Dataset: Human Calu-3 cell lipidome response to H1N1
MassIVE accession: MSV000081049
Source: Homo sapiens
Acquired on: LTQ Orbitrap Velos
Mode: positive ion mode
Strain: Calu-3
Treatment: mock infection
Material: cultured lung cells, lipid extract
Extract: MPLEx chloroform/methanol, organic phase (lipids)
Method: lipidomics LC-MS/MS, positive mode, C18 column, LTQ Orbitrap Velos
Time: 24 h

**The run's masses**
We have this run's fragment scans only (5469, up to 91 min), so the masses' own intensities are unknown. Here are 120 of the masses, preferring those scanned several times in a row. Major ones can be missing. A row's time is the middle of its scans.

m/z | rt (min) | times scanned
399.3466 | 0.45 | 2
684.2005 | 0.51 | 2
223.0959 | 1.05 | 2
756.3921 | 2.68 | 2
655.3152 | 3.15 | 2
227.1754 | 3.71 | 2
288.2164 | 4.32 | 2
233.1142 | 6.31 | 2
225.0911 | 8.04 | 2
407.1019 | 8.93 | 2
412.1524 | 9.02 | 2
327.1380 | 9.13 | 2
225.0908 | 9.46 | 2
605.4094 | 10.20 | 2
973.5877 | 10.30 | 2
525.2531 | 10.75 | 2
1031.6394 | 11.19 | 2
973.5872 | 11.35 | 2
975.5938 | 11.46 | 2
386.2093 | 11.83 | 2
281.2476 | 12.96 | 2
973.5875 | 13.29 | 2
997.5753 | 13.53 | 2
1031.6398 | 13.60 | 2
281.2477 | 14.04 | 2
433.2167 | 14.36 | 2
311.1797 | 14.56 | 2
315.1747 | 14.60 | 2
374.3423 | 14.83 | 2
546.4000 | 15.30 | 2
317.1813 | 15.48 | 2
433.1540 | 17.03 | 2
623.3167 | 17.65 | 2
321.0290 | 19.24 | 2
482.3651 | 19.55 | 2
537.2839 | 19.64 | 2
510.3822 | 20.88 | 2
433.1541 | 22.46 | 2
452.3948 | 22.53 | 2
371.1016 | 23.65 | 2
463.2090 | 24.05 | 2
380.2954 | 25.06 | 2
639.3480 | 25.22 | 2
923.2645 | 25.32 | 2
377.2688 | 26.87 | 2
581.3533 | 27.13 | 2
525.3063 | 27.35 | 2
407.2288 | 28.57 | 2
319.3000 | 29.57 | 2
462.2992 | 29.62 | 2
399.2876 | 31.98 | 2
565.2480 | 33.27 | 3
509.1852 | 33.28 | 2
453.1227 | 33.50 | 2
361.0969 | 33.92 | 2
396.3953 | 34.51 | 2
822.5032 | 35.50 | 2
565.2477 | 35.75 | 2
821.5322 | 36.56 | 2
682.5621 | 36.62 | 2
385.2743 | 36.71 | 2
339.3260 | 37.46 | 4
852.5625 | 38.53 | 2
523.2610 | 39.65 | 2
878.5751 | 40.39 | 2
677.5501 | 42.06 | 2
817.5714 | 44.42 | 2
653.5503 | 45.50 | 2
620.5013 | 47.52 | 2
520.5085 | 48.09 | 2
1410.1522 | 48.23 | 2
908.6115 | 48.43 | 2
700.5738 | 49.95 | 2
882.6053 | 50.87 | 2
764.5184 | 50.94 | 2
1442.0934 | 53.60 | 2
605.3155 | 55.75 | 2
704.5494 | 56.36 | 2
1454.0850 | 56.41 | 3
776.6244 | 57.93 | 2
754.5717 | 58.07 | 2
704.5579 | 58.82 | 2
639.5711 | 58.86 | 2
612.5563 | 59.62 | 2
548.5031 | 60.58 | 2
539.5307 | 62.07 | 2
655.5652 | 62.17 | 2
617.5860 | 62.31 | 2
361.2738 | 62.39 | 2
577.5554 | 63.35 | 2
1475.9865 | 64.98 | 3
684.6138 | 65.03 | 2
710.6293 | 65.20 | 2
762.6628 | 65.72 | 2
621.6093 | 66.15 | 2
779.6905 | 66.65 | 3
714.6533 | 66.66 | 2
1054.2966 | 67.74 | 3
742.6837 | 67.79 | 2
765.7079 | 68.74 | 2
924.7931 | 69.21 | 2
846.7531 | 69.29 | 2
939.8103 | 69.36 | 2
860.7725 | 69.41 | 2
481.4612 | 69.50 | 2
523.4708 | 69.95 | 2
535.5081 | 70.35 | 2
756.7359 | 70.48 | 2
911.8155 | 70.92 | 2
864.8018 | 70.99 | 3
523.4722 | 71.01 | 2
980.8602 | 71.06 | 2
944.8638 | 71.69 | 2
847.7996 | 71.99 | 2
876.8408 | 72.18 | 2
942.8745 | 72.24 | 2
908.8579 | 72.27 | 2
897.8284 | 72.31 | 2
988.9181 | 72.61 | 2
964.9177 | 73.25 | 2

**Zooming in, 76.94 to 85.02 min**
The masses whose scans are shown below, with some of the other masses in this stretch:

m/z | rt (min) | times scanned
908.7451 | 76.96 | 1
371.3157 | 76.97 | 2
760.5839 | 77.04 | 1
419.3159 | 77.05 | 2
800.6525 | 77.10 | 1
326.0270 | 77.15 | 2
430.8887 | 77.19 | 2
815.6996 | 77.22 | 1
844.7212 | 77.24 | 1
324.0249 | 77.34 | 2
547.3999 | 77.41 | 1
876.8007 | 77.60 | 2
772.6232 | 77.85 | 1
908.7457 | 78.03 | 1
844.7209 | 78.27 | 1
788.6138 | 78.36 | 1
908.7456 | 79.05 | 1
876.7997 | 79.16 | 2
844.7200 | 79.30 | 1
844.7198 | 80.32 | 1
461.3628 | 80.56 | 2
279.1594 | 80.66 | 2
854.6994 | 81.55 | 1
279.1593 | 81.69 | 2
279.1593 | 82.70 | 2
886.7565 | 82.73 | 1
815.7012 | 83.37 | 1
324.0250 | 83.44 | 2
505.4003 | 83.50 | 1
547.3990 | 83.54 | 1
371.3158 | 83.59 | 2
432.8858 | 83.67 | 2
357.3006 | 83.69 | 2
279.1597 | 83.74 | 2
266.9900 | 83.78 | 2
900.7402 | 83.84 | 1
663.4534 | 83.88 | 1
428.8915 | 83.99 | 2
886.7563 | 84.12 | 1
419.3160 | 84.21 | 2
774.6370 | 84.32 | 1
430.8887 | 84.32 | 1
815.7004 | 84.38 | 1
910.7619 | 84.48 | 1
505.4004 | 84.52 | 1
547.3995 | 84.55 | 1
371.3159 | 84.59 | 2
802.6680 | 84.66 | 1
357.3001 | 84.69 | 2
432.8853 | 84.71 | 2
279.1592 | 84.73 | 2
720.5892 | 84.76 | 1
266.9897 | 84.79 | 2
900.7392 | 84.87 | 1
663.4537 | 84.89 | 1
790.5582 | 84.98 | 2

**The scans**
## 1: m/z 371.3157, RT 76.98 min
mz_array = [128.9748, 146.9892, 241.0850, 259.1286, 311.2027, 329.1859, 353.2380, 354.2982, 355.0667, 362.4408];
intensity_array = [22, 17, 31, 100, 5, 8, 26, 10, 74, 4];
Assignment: The ion is C22H43O4+. This scan alone may not settle the call. Much of the strong signal is not assigned to this ion.

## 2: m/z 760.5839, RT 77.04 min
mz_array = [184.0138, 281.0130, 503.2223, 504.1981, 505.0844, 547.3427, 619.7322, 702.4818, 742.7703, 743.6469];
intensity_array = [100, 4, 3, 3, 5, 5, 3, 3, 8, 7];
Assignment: Best ion formula, uncertain: C42H83NO8P+.

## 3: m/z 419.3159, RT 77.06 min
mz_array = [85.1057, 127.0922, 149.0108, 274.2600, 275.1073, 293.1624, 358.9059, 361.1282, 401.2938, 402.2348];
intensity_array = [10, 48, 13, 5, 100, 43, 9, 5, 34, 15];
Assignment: The ion is C26H43O4+. This scan alone may not settle the call. Much of the strong signal is not assigned to this ion.

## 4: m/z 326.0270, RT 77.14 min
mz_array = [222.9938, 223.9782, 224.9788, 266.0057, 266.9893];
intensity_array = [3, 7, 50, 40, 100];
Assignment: Reads as inorganic or metal-containing ion. This scan alone may not settle the call.

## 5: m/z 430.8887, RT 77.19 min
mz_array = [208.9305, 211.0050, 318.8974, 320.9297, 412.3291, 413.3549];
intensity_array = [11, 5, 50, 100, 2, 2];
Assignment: Reads as inorganic or metal-containing ion. This scan alone may not settle the call.

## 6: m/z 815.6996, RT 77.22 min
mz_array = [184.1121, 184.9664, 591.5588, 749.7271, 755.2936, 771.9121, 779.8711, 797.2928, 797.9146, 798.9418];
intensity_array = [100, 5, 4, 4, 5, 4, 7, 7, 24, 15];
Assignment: Best ion formula, uncertain: C47H96N2O6P+.

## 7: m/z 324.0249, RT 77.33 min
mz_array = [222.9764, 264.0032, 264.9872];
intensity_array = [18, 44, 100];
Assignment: Mass differences fit C2H4O2 to 264.0032. Formula candidates: C8H16KNO8P+, score 0.12.

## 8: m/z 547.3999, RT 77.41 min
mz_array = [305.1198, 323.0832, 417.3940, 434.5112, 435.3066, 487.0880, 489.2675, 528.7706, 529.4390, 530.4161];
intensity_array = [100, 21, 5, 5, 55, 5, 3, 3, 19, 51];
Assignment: The ion is C33H55O6+. This scan alone may not settle the call. Much of the strong signal is not assigned to this ion.

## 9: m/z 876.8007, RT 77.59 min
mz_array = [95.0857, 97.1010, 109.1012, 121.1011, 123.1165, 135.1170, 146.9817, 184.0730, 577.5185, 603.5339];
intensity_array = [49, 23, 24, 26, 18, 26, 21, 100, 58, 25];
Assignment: Assigned ions: 577.5185 C37H69O4+, 135.1170 C10H15+, 121.1011 C9H13+, 95.0857 C7H11+. triacylglycerol; TG 52:2; C55H102O6; [M+NH4]+.

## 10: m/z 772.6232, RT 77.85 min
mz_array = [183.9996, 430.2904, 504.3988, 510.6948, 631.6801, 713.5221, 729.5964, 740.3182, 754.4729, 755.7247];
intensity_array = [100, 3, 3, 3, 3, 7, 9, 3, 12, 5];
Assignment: A weak lead: PC O-36:2, C44H86NO7P, [M+H]+. This scan alone may not settle the call.

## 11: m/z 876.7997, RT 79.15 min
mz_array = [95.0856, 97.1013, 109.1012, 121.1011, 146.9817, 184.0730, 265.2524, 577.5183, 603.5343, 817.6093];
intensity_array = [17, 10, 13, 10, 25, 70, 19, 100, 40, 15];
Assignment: Level 3: TG 52:2 | C55H102O6 | [M+NH4]+.

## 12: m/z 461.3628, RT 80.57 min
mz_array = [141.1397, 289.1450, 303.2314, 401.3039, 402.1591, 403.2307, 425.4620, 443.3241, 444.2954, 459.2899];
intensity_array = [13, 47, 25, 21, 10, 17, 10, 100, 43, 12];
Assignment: Assigned ions: 401.3039 C26H41O3+, 303.2314 C20H31O2+. Best ion formula, uncertain: C29H49O4+.

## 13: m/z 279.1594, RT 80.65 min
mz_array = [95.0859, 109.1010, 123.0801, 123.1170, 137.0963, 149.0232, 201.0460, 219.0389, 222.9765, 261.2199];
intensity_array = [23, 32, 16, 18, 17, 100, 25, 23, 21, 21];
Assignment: Assigned product ions: 149.0232 C8H5O3+, 109.1010 C8H13+, 95.0859 C7H11+. The ion is C16H23O4+. Likely class: Benzene and substituted derivatives.

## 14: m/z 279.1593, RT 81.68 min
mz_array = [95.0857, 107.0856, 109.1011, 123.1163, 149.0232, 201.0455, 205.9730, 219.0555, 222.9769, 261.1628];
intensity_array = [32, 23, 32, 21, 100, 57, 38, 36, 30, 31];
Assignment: Fragment formulas: 149.0232 C8H5O3+, 109.1011 C8H13+, 107.0856 C8H11+, 95.0857 C7H11+. The ion is C16H23O4+. Likely class: Benzene and substituted derivatives.
Structure candidates for C16H22O4 [M+H]+, most likely first: Octyl hydrogen phthalate, CCCCCCCCOC(=O)c1ccccc1C(=O)O 0.07 | Diisobutyl phthalate, CC(C)COC(=O)c1ccccc1C(=O)OCC(C)C 0.03 | other 0.90

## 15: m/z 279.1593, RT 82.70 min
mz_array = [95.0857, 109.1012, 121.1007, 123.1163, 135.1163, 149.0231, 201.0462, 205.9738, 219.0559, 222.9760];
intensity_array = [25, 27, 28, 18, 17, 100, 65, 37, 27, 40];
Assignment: The ion is C16H23O4+. Likely class: Benzene and substituted derivatives.
Structure candidates for C16H22O4 [M+H]+, most likely first: Dibutyl phthalate, CCCCOC(=O)c1ccccc1C(=O)OCCCC 0.10 | Octyl hydrogen phthalate, CCCCCCCCOC(=O)c1ccccc1C(=O)O 0.04 | other 0.86

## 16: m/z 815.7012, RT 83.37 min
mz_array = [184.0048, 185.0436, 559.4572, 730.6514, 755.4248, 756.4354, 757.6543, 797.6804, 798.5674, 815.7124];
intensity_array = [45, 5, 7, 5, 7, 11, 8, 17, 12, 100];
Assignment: Best ion formula, uncertain: C47H96N2O6P+.

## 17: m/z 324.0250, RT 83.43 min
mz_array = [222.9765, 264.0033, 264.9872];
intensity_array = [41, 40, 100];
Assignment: Mass differences fit C2H4O2 to 264.0033. Formula candidates: C8H16KNO8P+, score 0.10.

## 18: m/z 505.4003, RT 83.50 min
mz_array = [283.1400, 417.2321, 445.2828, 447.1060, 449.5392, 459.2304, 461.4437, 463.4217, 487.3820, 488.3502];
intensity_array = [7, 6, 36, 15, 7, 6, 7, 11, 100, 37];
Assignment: Best ion formula, uncertain: C30H53N2O4+.

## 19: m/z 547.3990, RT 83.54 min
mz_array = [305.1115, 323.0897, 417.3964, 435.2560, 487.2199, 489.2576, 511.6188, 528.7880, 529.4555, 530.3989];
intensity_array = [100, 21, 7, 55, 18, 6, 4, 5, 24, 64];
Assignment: The ion is C33H55O6+. This scan alone may not settle the call. Much of the strong signal is not assigned to this ion.

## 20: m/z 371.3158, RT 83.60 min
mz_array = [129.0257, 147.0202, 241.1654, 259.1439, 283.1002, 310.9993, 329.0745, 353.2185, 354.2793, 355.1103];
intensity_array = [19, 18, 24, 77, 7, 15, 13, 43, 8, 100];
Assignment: The ion is C22H43O4+. This scan alone may not settle the call. Much of the strong signal is not assigned to this ion.

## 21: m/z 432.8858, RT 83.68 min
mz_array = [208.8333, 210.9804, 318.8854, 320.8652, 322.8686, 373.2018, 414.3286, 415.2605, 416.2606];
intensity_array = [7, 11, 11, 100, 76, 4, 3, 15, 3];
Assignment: Reads as inorganic or metal-containing ion. This scan alone may not settle the call.

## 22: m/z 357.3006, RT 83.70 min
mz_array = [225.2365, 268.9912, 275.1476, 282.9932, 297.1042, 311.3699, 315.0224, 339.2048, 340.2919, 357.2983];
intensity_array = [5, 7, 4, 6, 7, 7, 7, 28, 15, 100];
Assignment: Best ion formula, uncertain: C21H41O4+. This scan alone may not settle the call.

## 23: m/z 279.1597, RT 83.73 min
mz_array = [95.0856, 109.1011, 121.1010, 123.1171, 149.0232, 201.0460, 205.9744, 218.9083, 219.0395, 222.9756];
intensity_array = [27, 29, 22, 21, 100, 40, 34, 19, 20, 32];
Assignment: Fragments: 149.0232 C8H5O3+, 121.1010 C9H13+, 109.1011 C8H13+, 95.0856 C7H11+. Best ion formula, uncertain: C16H23O4+. Likely class: Benzene and substituted derivatives.
Structure candidates for C16H22O4 [M+H]+, most likely first: Dibutyl phthalate, CCCCOC(=O)c1ccccc1C(=O)OCCCC 0.10 | other 0.90

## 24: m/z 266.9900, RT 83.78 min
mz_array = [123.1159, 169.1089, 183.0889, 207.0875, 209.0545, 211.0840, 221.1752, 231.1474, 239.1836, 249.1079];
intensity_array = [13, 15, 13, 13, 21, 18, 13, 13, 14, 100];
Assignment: Reads as inorganic or metal-containing ion. This scan alone may not settle the call.

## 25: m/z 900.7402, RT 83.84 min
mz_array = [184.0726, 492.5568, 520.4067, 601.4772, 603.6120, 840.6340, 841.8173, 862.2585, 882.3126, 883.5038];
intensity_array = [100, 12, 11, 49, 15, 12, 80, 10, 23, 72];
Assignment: Lipid: PC 44:1 (C52H102NO8P, [M+H]+).

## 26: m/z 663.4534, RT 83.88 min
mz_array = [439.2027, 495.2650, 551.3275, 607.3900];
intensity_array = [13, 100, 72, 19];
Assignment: Mass differences fit C4H8 to 607.3900. Fragment formulas: 607.3900 C38H56O4P+, 551.3275 C34H48O4P+, 495.2650 C30H40O4P+, 439.2027 C26H32O4P+. [M+H]+ of C42H63O4P, probably Tris(2,4-di-tert-butylphenyl)phosphate, CC(C)(C)c1ccc(OP(=O)(Oc2ccc(C(C)(C)C)cc2C(C)(C)C)Oc2ccc(C(C)(C)C)cc2C(C)(C)C)c(C(C)(C)C)c1. Likely class: Organic phosphoric acids and derivatives.
Structure candidates for C42H63O4P [M+H]+, most likely first: Tris(2,4-di-tert-butylphenyl)phosphate, CC(C)(C)c1ccc(OP(=O)(Oc2ccc(C(C)(C)C)cc2C(C)(C)C)Oc2ccc(C(C)(C)C)cc2C(C)(C)C)c(C(C)(C)C)c1 0.80 | tris(3,5-ditert-butylphenyl) phosphate, CC(C)(C)c1cc(OP(=O)(Oc2cc(C(C)(C)C)cc(C(C)(C)C)c2)Oc2cc(C(C)(C)C)cc(C(C)(C)C)c2)cc(C(C)(C)C)c1 0.04 | other 0.16

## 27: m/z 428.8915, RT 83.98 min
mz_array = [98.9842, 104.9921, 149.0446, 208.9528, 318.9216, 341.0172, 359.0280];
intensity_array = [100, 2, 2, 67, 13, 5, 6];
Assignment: Likely Tris(1,3-dichloro-2-propyl) phosphate, O=P(OC(CCl)CCl)(OC(CCl)CCl)OC(CCl)CCl or a close isomer (C9H15Cl6O4P, [M+H]+). Likely class: Organic phosphoric acids and derivatives.
Structure candidates for C9H15Cl6O4P [M+H]+, most likely first: Tris(1,3-dichloro-2-propyl) phosphate, O=P(OC(CCl)CCl)(OC(CCl)CCl)OC(CCl)CCl 0.40 | other 0.60

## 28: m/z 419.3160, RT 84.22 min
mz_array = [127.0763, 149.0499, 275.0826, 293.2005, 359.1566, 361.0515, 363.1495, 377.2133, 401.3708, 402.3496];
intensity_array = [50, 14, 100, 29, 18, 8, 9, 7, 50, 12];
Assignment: Best ion formula, uncertain: C26H43O4+. This scan alone may not settle the call. Much of the strong signal is not assigned to this ion.

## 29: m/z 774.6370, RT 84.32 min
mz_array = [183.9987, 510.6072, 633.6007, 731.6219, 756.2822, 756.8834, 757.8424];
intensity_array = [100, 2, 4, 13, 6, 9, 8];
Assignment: Best ion formula, uncertain: C44H89NO7P+. This scan alone may not settle the call.

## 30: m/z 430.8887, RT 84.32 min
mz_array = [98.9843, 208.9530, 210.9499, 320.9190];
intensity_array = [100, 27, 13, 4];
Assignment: Reads as inorganic or metal-containing ion.

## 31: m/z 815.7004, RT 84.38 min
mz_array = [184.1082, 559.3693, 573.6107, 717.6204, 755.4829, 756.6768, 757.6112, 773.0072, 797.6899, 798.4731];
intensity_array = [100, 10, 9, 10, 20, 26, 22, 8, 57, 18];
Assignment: Mass differences fit H2O to 797.6899. Fragments: 797.6899 C47H94N2O5P+, 573.6107 C39H77N2+. Best ion formula, uncertain: C47H96N2O6P+.

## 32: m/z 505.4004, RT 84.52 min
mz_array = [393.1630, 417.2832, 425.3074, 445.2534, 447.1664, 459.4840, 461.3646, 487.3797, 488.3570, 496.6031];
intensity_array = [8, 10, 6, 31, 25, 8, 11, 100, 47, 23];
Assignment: Best ion formula, uncertain: C30H53N2O4+. This scan alone may not settle the call.

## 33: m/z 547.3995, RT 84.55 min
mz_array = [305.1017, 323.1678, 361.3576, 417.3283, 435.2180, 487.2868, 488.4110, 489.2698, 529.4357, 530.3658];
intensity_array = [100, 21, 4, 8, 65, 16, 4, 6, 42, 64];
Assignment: The ion is C33H55O6+. This scan alone may not settle the call. Much of the strong signal is not assigned to this ion.

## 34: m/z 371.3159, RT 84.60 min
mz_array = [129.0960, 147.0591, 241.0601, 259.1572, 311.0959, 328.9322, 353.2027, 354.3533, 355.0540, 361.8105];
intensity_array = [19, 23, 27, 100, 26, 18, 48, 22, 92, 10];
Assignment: The ion is C22H43O4+. This scan alone may not settle the call. Much of the strong signal is not assigned to this ion.

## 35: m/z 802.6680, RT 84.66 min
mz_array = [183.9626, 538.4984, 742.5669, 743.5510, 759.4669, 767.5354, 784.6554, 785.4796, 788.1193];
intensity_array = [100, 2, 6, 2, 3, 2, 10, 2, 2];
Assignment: Best ion formula, uncertain: C46H93NO7P+. This scan alone may not settle the call.

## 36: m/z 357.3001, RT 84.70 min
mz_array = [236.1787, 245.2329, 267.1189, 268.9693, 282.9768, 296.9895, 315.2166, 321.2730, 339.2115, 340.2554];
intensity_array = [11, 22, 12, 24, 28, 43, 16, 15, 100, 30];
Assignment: Best ion formula, uncertain: C21H41O4+. This scan alone may not settle the call.

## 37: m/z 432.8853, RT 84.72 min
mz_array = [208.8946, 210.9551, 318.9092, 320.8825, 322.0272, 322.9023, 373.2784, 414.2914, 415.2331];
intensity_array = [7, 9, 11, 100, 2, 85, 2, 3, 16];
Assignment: Reads as inorganic or metal-containing ion. This scan alone may not settle the call.

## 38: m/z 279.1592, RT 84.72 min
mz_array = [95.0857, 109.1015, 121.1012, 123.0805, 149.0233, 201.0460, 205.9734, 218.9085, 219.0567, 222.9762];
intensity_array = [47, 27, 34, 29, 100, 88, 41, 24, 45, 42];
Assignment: Assigned product ions: 149.0233 C8H5O3+, 123.0805 C8H11O+, 121.1012 C9H13+, 95.0857 C7H11+. Likely formula C16H22O4 ([M+H]+, ion C16H23O4+).

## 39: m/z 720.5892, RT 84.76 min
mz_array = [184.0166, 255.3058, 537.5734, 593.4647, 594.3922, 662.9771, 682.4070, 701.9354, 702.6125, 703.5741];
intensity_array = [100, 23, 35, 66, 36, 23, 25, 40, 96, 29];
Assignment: Best ion formula, uncertain: C40H83NO7P+.

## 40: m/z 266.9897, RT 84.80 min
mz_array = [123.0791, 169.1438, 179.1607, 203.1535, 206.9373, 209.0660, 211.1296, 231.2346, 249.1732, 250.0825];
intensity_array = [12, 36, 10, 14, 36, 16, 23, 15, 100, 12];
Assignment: Reads as inorganic or metal-containing ion. This scan alone may not settle the call.

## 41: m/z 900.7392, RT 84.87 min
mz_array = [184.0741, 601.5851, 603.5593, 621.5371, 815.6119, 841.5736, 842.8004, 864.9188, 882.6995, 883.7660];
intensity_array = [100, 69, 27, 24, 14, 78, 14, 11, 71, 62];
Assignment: Assigned product ions: 621.5371 C39H74O3P+, 184.0741 C5H15NO4P+. Fragments are those of a phosphatidylcholine. Mass fits PC 44:1, C52H102NO8P, as [M+H]+.

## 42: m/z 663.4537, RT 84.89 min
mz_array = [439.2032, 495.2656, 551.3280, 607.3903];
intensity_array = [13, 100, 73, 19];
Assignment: [M+H]+ of Tris(2,4-di-tert-butylphenyl)phosphate (C42H63O4P); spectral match. CC(C)(C)c1ccc(OP(=O)(Oc2ccc(C(C)(C)C)cc2C(C)(C)C)Oc2ccc(C(C)(C)C)cc2C(C)(C)C)c(C(C)(C)C)c1. Class: Organic acids and derivatives > Organic phosphoric acids and derivatives.

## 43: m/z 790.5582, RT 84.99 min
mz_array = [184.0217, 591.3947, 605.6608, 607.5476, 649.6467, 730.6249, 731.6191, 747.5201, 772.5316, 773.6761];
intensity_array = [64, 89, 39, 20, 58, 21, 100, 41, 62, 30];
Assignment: The ion is C42H81NO10P+. This scan alone may not settle the call.

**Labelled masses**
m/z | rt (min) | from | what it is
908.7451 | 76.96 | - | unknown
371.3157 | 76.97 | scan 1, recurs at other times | probably C22H43O4+ (the spectrum may be mixed) (perhaps background, or a peak's tail)
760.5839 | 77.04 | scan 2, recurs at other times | tentatively C42H83NO8P+ (perhaps background, or a peak's tail)
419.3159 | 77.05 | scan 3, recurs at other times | probably C26H43O4+ (the spectrum may be mixed) (perhaps background, or a peak's tail)
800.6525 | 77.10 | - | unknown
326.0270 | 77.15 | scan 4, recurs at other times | probably an inorganic or metal-containing ion (perhaps background, or a peak's tail)
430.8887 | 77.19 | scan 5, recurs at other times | probably an inorganic or metal-containing ion (perhaps background, or a peak's tail)
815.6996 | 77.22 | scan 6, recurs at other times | tentatively C47H96N2O6P+ (perhaps background, or a peak's tail)
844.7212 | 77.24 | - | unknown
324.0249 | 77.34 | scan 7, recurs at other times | unknown (perhaps background, or a peak's tail)
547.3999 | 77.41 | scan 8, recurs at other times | probably C33H55O6+ (the spectrum may be mixed) (perhaps background, or a peak's tail)
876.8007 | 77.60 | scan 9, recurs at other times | TG 52:2, C55H102O6 [M+NH4]+ (perhaps background, or a peak's tail)
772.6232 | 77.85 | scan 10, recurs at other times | tentatively PC O-36:2, C44H86NO7P [M+H]+ (perhaps background, or a peak's tail)
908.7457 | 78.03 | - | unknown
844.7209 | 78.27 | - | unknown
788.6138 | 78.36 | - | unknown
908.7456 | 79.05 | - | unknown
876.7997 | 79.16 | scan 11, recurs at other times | TG 52:2, C55H102O6 [M+NH4]+ (perhaps background, or a peak's tail)
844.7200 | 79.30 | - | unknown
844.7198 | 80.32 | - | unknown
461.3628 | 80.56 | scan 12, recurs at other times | tentatively C29H49O4+ (perhaps background, or a peak's tail)
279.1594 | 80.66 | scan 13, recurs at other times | C16H23O4+ (perhaps background, or a peak's tail)
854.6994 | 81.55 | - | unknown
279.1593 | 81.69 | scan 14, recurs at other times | C16H23O4+ (perhaps background, or a peak's tail)
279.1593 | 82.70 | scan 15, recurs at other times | C16H23O4+ (perhaps background, or a peak's tail)
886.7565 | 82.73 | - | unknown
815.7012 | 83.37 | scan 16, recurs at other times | tentatively C47H96N2O6P+ (perhaps background, or a peak's tail)
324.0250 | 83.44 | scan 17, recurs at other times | unknown (perhaps background, or a peak's tail)
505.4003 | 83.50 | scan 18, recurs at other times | tentatively C30H53N2O4+ (perhaps background, or a peak's tail)
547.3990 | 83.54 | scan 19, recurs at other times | probably C33H55O6+ (the spectrum may be mixed) (perhaps background, or a peak's tail)
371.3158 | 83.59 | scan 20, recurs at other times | probably C22H43O4+ (the spectrum may be mixed) (perhaps background, or a peak's tail)
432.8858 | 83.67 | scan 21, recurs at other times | probably an inorganic or metal-containing ion (perhaps background, or a peak's tail)
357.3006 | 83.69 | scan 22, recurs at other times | tentatively C21H41O4+ (perhaps background, or a peak's tail)
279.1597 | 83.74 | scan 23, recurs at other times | tentatively C16H23O4+ (perhaps background, or a peak's tail)
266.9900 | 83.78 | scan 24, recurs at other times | probably an inorganic or metal-containing ion (perhaps background, or a peak's tail)
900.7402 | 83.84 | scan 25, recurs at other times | PC 44:1, C52H102NO8P [M+H]+ (perhaps background, or a peak's tail)
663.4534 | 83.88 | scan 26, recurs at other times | likely Tris(2,4-di-tert-butylphenyl)phosphate, C42H63O4P [M+H]+, usually a lab contaminant (perhaps background, or a peak's tail)
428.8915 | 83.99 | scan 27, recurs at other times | likely Tris(1,3-dichloro-2-propyl) phosphate or an isomer, C9H15Cl6O4P [M+H]+, usually a lab contaminant (perhaps background, or a peak's tail)
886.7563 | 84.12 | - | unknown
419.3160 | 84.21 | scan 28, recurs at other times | tentatively C26H43O4+ (the spectrum may be mixed) (perhaps background, or a peak's tail)
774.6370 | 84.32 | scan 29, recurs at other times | tentatively C44H89NO7P+ (perhaps background, or a peak's tail)
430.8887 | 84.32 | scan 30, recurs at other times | probably an inorganic or metal-containing ion (perhaps background, or a peak's tail)
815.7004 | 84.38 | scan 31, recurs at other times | tentatively C47H96N2O6P+ (perhaps background, or a peak's tail)
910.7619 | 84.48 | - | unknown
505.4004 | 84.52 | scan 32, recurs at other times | tentatively C30H53N2O4+ (perhaps background, or a peak's tail)
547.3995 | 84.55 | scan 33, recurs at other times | probably C33H55O6+ (the spectrum may be mixed) (perhaps background, or a peak's tail)
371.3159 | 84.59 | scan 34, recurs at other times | probably C22H43O4+ (the spectrum may be mixed) (perhaps background, or a peak's tail)
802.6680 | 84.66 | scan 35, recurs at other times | tentatively C46H93NO7P+ (perhaps background, or a peak's tail)
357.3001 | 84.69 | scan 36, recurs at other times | tentatively C21H41O4+ (perhaps background, or a peak's tail)
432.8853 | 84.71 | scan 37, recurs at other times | probably an inorganic or metal-containing ion (perhaps background, or a peak's tail)
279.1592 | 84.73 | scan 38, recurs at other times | probably C16H22O4 [M+H]+ (perhaps background, or a peak's tail)
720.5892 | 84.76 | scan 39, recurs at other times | tentatively C40H83NO7P+ (perhaps background, or a peak's tail)
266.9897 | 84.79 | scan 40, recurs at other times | probably an inorganic or metal-containing ion (perhaps background, or a peak's tail)
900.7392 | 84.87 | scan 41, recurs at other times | PC 44:1, C52H102NO8P [M+H]+ (perhaps background, or a peak's tail)
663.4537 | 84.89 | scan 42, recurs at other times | putatively Tris(2,4-di-tert-butylphenyl)phosphate, C42H63O4P [M+H]+, usually a lab contaminant (perhaps background, or a peak's tail)
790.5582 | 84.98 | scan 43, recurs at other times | probably C42H81NO10P+ (perhaps background, or a peak's tail)